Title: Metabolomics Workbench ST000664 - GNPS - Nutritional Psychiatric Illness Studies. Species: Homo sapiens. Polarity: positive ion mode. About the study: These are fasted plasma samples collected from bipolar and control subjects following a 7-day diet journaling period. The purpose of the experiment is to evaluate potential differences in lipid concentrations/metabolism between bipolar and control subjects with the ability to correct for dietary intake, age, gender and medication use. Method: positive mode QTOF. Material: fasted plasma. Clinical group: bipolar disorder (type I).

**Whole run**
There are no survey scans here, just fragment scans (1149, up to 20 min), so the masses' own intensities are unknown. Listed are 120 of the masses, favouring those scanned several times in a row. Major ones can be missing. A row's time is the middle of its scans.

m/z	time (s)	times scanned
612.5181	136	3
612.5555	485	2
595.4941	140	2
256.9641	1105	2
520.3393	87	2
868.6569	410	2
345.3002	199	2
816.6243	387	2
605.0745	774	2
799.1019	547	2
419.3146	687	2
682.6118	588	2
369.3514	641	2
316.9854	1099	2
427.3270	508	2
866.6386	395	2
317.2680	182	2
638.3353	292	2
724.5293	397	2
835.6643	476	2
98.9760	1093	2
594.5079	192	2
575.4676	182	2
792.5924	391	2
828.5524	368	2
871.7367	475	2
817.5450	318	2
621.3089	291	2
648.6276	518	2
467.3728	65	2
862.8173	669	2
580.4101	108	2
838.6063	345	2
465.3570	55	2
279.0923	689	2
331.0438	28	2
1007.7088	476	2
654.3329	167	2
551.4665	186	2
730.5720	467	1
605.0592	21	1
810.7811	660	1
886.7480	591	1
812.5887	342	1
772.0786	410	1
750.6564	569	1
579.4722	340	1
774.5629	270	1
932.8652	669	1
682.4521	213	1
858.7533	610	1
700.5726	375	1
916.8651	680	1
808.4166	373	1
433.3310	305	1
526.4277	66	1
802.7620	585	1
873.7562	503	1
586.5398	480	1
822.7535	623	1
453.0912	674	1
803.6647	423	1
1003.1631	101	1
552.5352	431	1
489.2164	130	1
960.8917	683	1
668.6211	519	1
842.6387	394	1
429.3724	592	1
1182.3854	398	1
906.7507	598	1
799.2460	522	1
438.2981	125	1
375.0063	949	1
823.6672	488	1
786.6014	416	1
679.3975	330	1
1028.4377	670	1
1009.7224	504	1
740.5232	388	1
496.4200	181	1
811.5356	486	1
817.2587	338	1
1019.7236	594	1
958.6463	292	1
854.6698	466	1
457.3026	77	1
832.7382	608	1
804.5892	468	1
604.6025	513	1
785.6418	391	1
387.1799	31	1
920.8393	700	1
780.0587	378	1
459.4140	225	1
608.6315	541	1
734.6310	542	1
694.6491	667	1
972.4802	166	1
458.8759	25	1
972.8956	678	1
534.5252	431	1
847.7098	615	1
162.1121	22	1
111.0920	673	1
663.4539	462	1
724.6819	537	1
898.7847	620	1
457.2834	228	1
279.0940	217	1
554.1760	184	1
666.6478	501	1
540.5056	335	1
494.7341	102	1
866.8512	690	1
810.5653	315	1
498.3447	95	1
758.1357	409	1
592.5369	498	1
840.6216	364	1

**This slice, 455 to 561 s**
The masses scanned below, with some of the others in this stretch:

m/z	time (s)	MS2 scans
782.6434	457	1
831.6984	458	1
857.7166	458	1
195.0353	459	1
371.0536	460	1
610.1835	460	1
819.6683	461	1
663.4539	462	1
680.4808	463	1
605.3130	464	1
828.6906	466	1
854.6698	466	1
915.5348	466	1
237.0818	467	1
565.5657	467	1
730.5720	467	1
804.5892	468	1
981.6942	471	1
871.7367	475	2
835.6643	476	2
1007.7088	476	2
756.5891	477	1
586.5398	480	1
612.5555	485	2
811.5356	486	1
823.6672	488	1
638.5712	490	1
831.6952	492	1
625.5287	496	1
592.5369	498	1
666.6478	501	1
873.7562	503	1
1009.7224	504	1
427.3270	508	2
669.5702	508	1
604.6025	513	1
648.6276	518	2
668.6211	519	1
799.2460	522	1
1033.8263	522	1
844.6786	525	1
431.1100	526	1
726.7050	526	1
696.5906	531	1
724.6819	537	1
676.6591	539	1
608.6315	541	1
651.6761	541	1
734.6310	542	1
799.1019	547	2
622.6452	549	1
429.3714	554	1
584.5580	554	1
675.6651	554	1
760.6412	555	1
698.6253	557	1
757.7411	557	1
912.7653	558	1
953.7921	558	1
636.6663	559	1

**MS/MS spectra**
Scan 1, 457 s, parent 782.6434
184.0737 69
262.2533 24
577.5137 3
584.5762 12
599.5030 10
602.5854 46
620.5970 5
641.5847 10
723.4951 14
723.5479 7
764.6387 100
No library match. Formula: undetermined. Precursor loses H2O to 764.6387, C6H12O6 to 602.5854.

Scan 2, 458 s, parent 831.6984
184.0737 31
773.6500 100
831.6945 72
Ion formula probably C48H97NO7P+. What was isolated is the M+1 isotope of that ion.

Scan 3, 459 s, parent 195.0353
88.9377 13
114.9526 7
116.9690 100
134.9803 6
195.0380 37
Likely inorganic or metal-containing ion.

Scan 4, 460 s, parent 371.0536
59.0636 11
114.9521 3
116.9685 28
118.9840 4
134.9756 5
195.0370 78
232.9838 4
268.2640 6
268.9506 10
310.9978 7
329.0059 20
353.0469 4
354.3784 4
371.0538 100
Likely metal adduct ion.

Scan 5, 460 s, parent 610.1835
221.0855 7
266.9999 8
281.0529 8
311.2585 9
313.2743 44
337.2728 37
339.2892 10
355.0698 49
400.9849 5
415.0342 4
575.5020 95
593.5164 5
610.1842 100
Likely siloxane background ion.

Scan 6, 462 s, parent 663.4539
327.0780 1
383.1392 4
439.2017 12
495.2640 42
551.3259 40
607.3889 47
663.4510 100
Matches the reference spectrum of Tris(2,4-di-tert-butylphenyl)phosphate. Formula C42H63O4P, ion [M+H]+, structure CC(C)(C)c1ccc(OP(=O)(Oc2ccc(C(C)(C)C)cc2C(C)(C)C)Oc2ccc(C(C)(C)C)cc2C(C)(C)C)c(C(C)(C)C)c1. Class: Organic phosphoric acids and derivatives.
Peak formulas, by exact mass: 383.1392 C22H24O4P+; 439.2017 C26H32O4P+; 495.2640 C30H40O4P+; 551.3259 C34H48O4P+; 607.3889 C38H56O4P+ (loss of C4H8); 663.4510 C42H64O4P+ (precursor)

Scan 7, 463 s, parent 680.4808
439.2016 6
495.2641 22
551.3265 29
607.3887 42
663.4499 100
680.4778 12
Appears at about the same time as scan 6, and the two masses fit one molecule, C42H63O4P, as [M+H]+ there and [M+NH4]+ here. Likely Tris(2,4-di-tert-butylphenyl)phosphate, CC(C)(C)c1ccc(OP(=O)(Oc2ccc(C(C)(C)C)cc2C(C)(C)C)Oc2ccc(C(C)(C)C)cc2C(C)(C)C)c(C(C)(C)C)c1 or a close isomer (C42H63O4P, [M+NH4]+). Likely class: Organic phosphoric acids and derivatives.
Peak formulas, by exact mass: 439.2016 C26H32O4P+; 495.2641 C30H40O4P+; 551.3265 C34H48O4P+; 607.3887 C38H56O4P+ (loss of C4H11N); 663.4499 C42H64O4P+ (loss of NH3); 680.4778 C42H67NO4P+ (precursor)
Ranked candidates for C42H63O4P [M+NH4]+: Tris(2,4-di-tert-butylphenyl)phosphate, CC(C)(C)c1ccc(OP(=O)(Oc2ccc(C(C)(C)C)cc2C(C)(C)C)Oc2ccc(C(C)(C)C)cc2C(C)(C)C)c(C(C)(C)C)c1: 41%; tris(3,5-ditert-butylphenyl) phosphate, CC(C)(C)c1cc(OP(=O)(Oc2cc(C(C)(C)C)cc(C(C)(C)C)c2)Oc2cc(C(C)(C)C)cc(C(C)(C)C)c2)cc(C(C)(C)C)c1: 4%; not listed: 55%

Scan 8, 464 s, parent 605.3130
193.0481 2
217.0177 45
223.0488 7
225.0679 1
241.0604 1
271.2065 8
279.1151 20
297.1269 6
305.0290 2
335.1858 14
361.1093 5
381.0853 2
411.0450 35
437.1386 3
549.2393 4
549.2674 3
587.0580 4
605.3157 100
Likely Bis (2,4-di-tert-butylphenyl) pentaerythritol diphosphite, CC(C)(C)c1ccc(OP2OCC3(CO2)COP(Oc2ccc(C(C)(C)C)cc2C(C)(C)C)OC3)c(C(C)(C)C)c1 or a close isomer (C33H50O6P2, [M+H]+). Likely class: Benzene and substituted derivatives. A better scan would help confirm this.
Peak formulas, by exact mass: 217.0177 C8H11O3P2+; 223.0488 C4H17O6P2+; 271.2065 C19H27O+; 279.1151 C15H20O3P+; 605.3157 C33H51O6P2+ (precursor)
Ranked candidates for C33H50O6P2 [M+H]+: Bis (2,4-di-tert-butylphenyl) pentaerythritol diphosphite, CC(C)(C)c1ccc(OP2OCC3(CO2)COP(Oc2ccc(C(C)(C)C)cc2C(C)(C)C)OC3)c(C(C)(C)C)c1: 35%; CC(C)Cc1ccc(OP2OCC3(COP(Oc4ccc(C(C)(C)C)cc4CC(C)C)OC3)CO2)c(C(C)(C)C)c1: 4%; CC(C)(C)c1cccc(C(C)(C)C)c1OP1OCC2(CO1)COP(Oc1c(C(C)(C)C)cccc1C(C)(C)C)OC2: 4%; CC(C)Cc1ccc(OP2COC3(CO2)COP(Oc2ccc(C(C)(C)C)cc2CC(C)C)OC3)c(C(C)(C)C)c1: 3%; not listed: 54%

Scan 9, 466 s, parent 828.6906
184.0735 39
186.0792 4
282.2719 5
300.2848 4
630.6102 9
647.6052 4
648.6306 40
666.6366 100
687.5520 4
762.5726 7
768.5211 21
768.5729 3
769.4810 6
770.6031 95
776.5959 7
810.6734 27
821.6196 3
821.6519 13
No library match. Formula: undetermined. Precursor loses C6H10O5 to 666.6366, C6H12O6 to 648.6306.

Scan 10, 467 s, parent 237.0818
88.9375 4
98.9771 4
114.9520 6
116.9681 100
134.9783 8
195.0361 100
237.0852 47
Likely inorganic or metal-containing ion.

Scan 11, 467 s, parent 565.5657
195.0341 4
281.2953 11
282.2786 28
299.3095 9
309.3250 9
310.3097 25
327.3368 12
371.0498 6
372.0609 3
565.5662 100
Likely N-[2-(hexadecanoylamino)ethyl]octadecanamide, CCCCCCCCCCCCCCCCCC(=O)NCCNC(=O)CCCCCCCCCCCCCCC or a close isomer (C36H72N2O2, [M+H]+).
Peak formulas, by exact mass: 281.2953 C18H37N2+; 282.2786 C18H36NO+; 309.3250 C20H41N2+; 310.3097 C20H40NO+; 327.3368 C20H43N2O+; 565.5662 C36H73N2O2+ (precursor)

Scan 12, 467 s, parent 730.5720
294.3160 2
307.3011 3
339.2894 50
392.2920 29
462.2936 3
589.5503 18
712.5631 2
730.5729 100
Tentatively the lipid PE O-36:2 (C41H80NO7P, [M+H]+).
Peak formulas, by exact mass: 307.3011 C21H39O+; 339.2894 C21H39O3+; 392.2920 C20H43NO4P+; 712.5631 C41H79NO6P+ (loss of H2O); 730.5729 C41H81NO7P+ (precursor)

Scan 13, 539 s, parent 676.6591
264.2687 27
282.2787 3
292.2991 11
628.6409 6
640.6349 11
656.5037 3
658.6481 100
Tentatively the lipid Cer 44:2;O2 (C44H85NO3, [M+H]+).
Peak formulas, by exact mass: 264.2687 C18H34N+; 292.2991 C20H38N+; 628.6409 C43H82NO+ (loss of CH4O2); 658.6481 C44H84NO2+ (loss of H2O)

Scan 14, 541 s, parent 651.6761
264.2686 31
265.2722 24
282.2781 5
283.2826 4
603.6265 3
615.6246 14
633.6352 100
Ion formula probably C42H87N2O2+. This ion alone may not settle the call. Much of the strong signal is not assigned to this ion.

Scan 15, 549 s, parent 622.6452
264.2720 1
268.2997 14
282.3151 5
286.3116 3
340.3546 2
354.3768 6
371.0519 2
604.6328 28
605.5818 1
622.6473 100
The ion is C41H84NO2+. A better scan would help confirm this.

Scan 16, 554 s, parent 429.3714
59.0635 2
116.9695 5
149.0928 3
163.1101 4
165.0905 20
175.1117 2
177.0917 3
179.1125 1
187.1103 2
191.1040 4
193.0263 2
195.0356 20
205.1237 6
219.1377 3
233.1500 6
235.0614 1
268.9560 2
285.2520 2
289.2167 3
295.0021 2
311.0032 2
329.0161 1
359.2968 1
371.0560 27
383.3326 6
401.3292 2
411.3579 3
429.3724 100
The ion is C29H49O2+. A better scan would help confirm this.

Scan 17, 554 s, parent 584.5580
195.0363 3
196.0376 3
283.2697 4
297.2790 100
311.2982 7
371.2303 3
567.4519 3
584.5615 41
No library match. Tentative formulas, best first: C36H74NO4+ 0.11.

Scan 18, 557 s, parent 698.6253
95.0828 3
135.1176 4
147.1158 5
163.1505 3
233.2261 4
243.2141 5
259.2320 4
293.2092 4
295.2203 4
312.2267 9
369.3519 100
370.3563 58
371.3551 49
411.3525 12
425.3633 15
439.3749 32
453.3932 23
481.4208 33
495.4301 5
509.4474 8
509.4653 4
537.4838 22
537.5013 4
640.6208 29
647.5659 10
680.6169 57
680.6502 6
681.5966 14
Ion formula probably C42H84NO6+. Likely class: Glycerolipids.
Peak formulas, by exact mass: 135.1176 C10H15+; 147.1158 C11H15+; 369.3519 C27H45+; 425.3633 C26H49O4+; 453.3932 C28H53O4+; 640.6208 C40H82NO4+ (loss of C2H2O2); 680.6169 C42H82NO5+ (loss of H2O)

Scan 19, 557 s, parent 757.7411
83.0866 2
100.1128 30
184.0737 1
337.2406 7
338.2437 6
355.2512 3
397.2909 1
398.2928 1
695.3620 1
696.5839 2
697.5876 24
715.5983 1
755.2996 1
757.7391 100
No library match. Formula: undetermined. Small ions: 100.1128 C6H14N+, 83.0866 C6H11+.

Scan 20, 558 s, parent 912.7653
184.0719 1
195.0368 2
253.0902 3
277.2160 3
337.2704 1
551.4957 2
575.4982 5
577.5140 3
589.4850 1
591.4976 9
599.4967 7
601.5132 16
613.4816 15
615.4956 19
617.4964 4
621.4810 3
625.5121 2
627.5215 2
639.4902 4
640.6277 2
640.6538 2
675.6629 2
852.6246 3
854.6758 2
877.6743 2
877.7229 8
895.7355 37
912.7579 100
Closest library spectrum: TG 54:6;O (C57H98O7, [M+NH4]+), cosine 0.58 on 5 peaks; too weak to name it. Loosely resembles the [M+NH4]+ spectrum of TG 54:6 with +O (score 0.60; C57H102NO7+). Formula: undetermined.

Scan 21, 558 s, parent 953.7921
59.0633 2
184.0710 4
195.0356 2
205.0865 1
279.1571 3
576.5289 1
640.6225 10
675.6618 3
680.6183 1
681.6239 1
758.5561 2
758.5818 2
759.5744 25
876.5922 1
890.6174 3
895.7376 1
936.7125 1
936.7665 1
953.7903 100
The ion is C59H105N2O7+. This ion alone may not settle the call.

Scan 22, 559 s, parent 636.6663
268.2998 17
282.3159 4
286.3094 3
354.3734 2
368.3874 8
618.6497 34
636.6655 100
The ion is C42H86NO2+.

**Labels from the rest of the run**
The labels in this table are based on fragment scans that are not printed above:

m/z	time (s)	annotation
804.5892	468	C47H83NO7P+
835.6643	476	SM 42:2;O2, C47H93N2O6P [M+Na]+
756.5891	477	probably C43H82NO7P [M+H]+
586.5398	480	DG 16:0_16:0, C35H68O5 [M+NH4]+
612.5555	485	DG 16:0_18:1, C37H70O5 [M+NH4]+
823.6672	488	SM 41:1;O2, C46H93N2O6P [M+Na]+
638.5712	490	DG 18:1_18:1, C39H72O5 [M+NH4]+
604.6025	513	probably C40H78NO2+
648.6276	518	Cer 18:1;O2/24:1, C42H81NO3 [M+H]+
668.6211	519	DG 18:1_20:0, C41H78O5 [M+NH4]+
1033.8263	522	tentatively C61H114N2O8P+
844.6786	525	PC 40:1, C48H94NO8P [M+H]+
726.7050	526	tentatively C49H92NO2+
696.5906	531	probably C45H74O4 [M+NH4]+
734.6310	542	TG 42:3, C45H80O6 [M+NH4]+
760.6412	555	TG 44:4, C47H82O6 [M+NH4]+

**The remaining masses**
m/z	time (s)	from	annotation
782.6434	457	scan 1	not assigned
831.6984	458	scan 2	perhaps an isotope peak of C48H97NO7P+
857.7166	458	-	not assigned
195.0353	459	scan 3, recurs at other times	probably an inorganic or metal-containing ion (perhaps background, or a peak's tail)
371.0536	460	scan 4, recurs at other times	probably a metal adduct ion (perhaps background, or a peak's tail)
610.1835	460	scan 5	probably a siloxane background ion
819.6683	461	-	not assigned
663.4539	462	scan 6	putatively Tris(2,4-di-tert-butylphenyl)phosphate, C42H63O4P [M+H]+, usually a lab contaminant
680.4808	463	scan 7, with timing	probably [M+NH4]+ of the molecule that gives 663.4539 (putatively Tris(2,4-di-tert-butylphenyl)phosphate), usually a lab contaminant
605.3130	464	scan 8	likely Bis (2,4-di-tert-butylphenyl) pentaerythritol diphosphite or an isomer, C33H50O6P2 [M+H]+, usually a lab contaminant
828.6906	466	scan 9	not assigned
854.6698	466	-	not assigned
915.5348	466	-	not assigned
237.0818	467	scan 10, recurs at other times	probably an inorganic or metal-containing ion (perhaps background, or a peak's tail)
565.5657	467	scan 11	likely N-[2-(hexadecanoylamino)ethyl]octadecanamide or an isomer, C36H72N2O2 [M+H]+, usually a lab contaminant
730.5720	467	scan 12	tentatively PE O-36:2, C41H80NO7P [M+H]+
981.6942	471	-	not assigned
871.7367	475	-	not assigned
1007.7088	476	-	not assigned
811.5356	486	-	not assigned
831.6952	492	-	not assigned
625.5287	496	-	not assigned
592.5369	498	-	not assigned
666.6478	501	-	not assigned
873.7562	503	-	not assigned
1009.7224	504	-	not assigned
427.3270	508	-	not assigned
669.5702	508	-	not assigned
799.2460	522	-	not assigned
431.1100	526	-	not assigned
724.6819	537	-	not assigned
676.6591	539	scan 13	tentatively Cer 44:2;O2, C44H85NO3 [M+H]+
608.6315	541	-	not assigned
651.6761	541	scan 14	tentatively C42H87N2O2+ (the spectrum may be mixed)
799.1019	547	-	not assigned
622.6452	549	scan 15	probably C41H84NO2+
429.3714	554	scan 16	probably C29H49O2+
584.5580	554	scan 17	not assigned
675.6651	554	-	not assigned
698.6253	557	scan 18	tentatively C42H84NO6+
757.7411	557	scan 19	not assigned
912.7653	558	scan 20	not assigned
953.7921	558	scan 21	probably C59H105N2O7+
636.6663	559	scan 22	probably C42H86NO2+

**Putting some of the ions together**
- At 462 s, 2 masses probably come from one molecule, putatively Tris(2,4-di-tert-butylphenyl)phosphate (C42H63O4P), usually a lab contaminant: 663.4539 [M+H]+ and 680.4808 [M+NH4]+.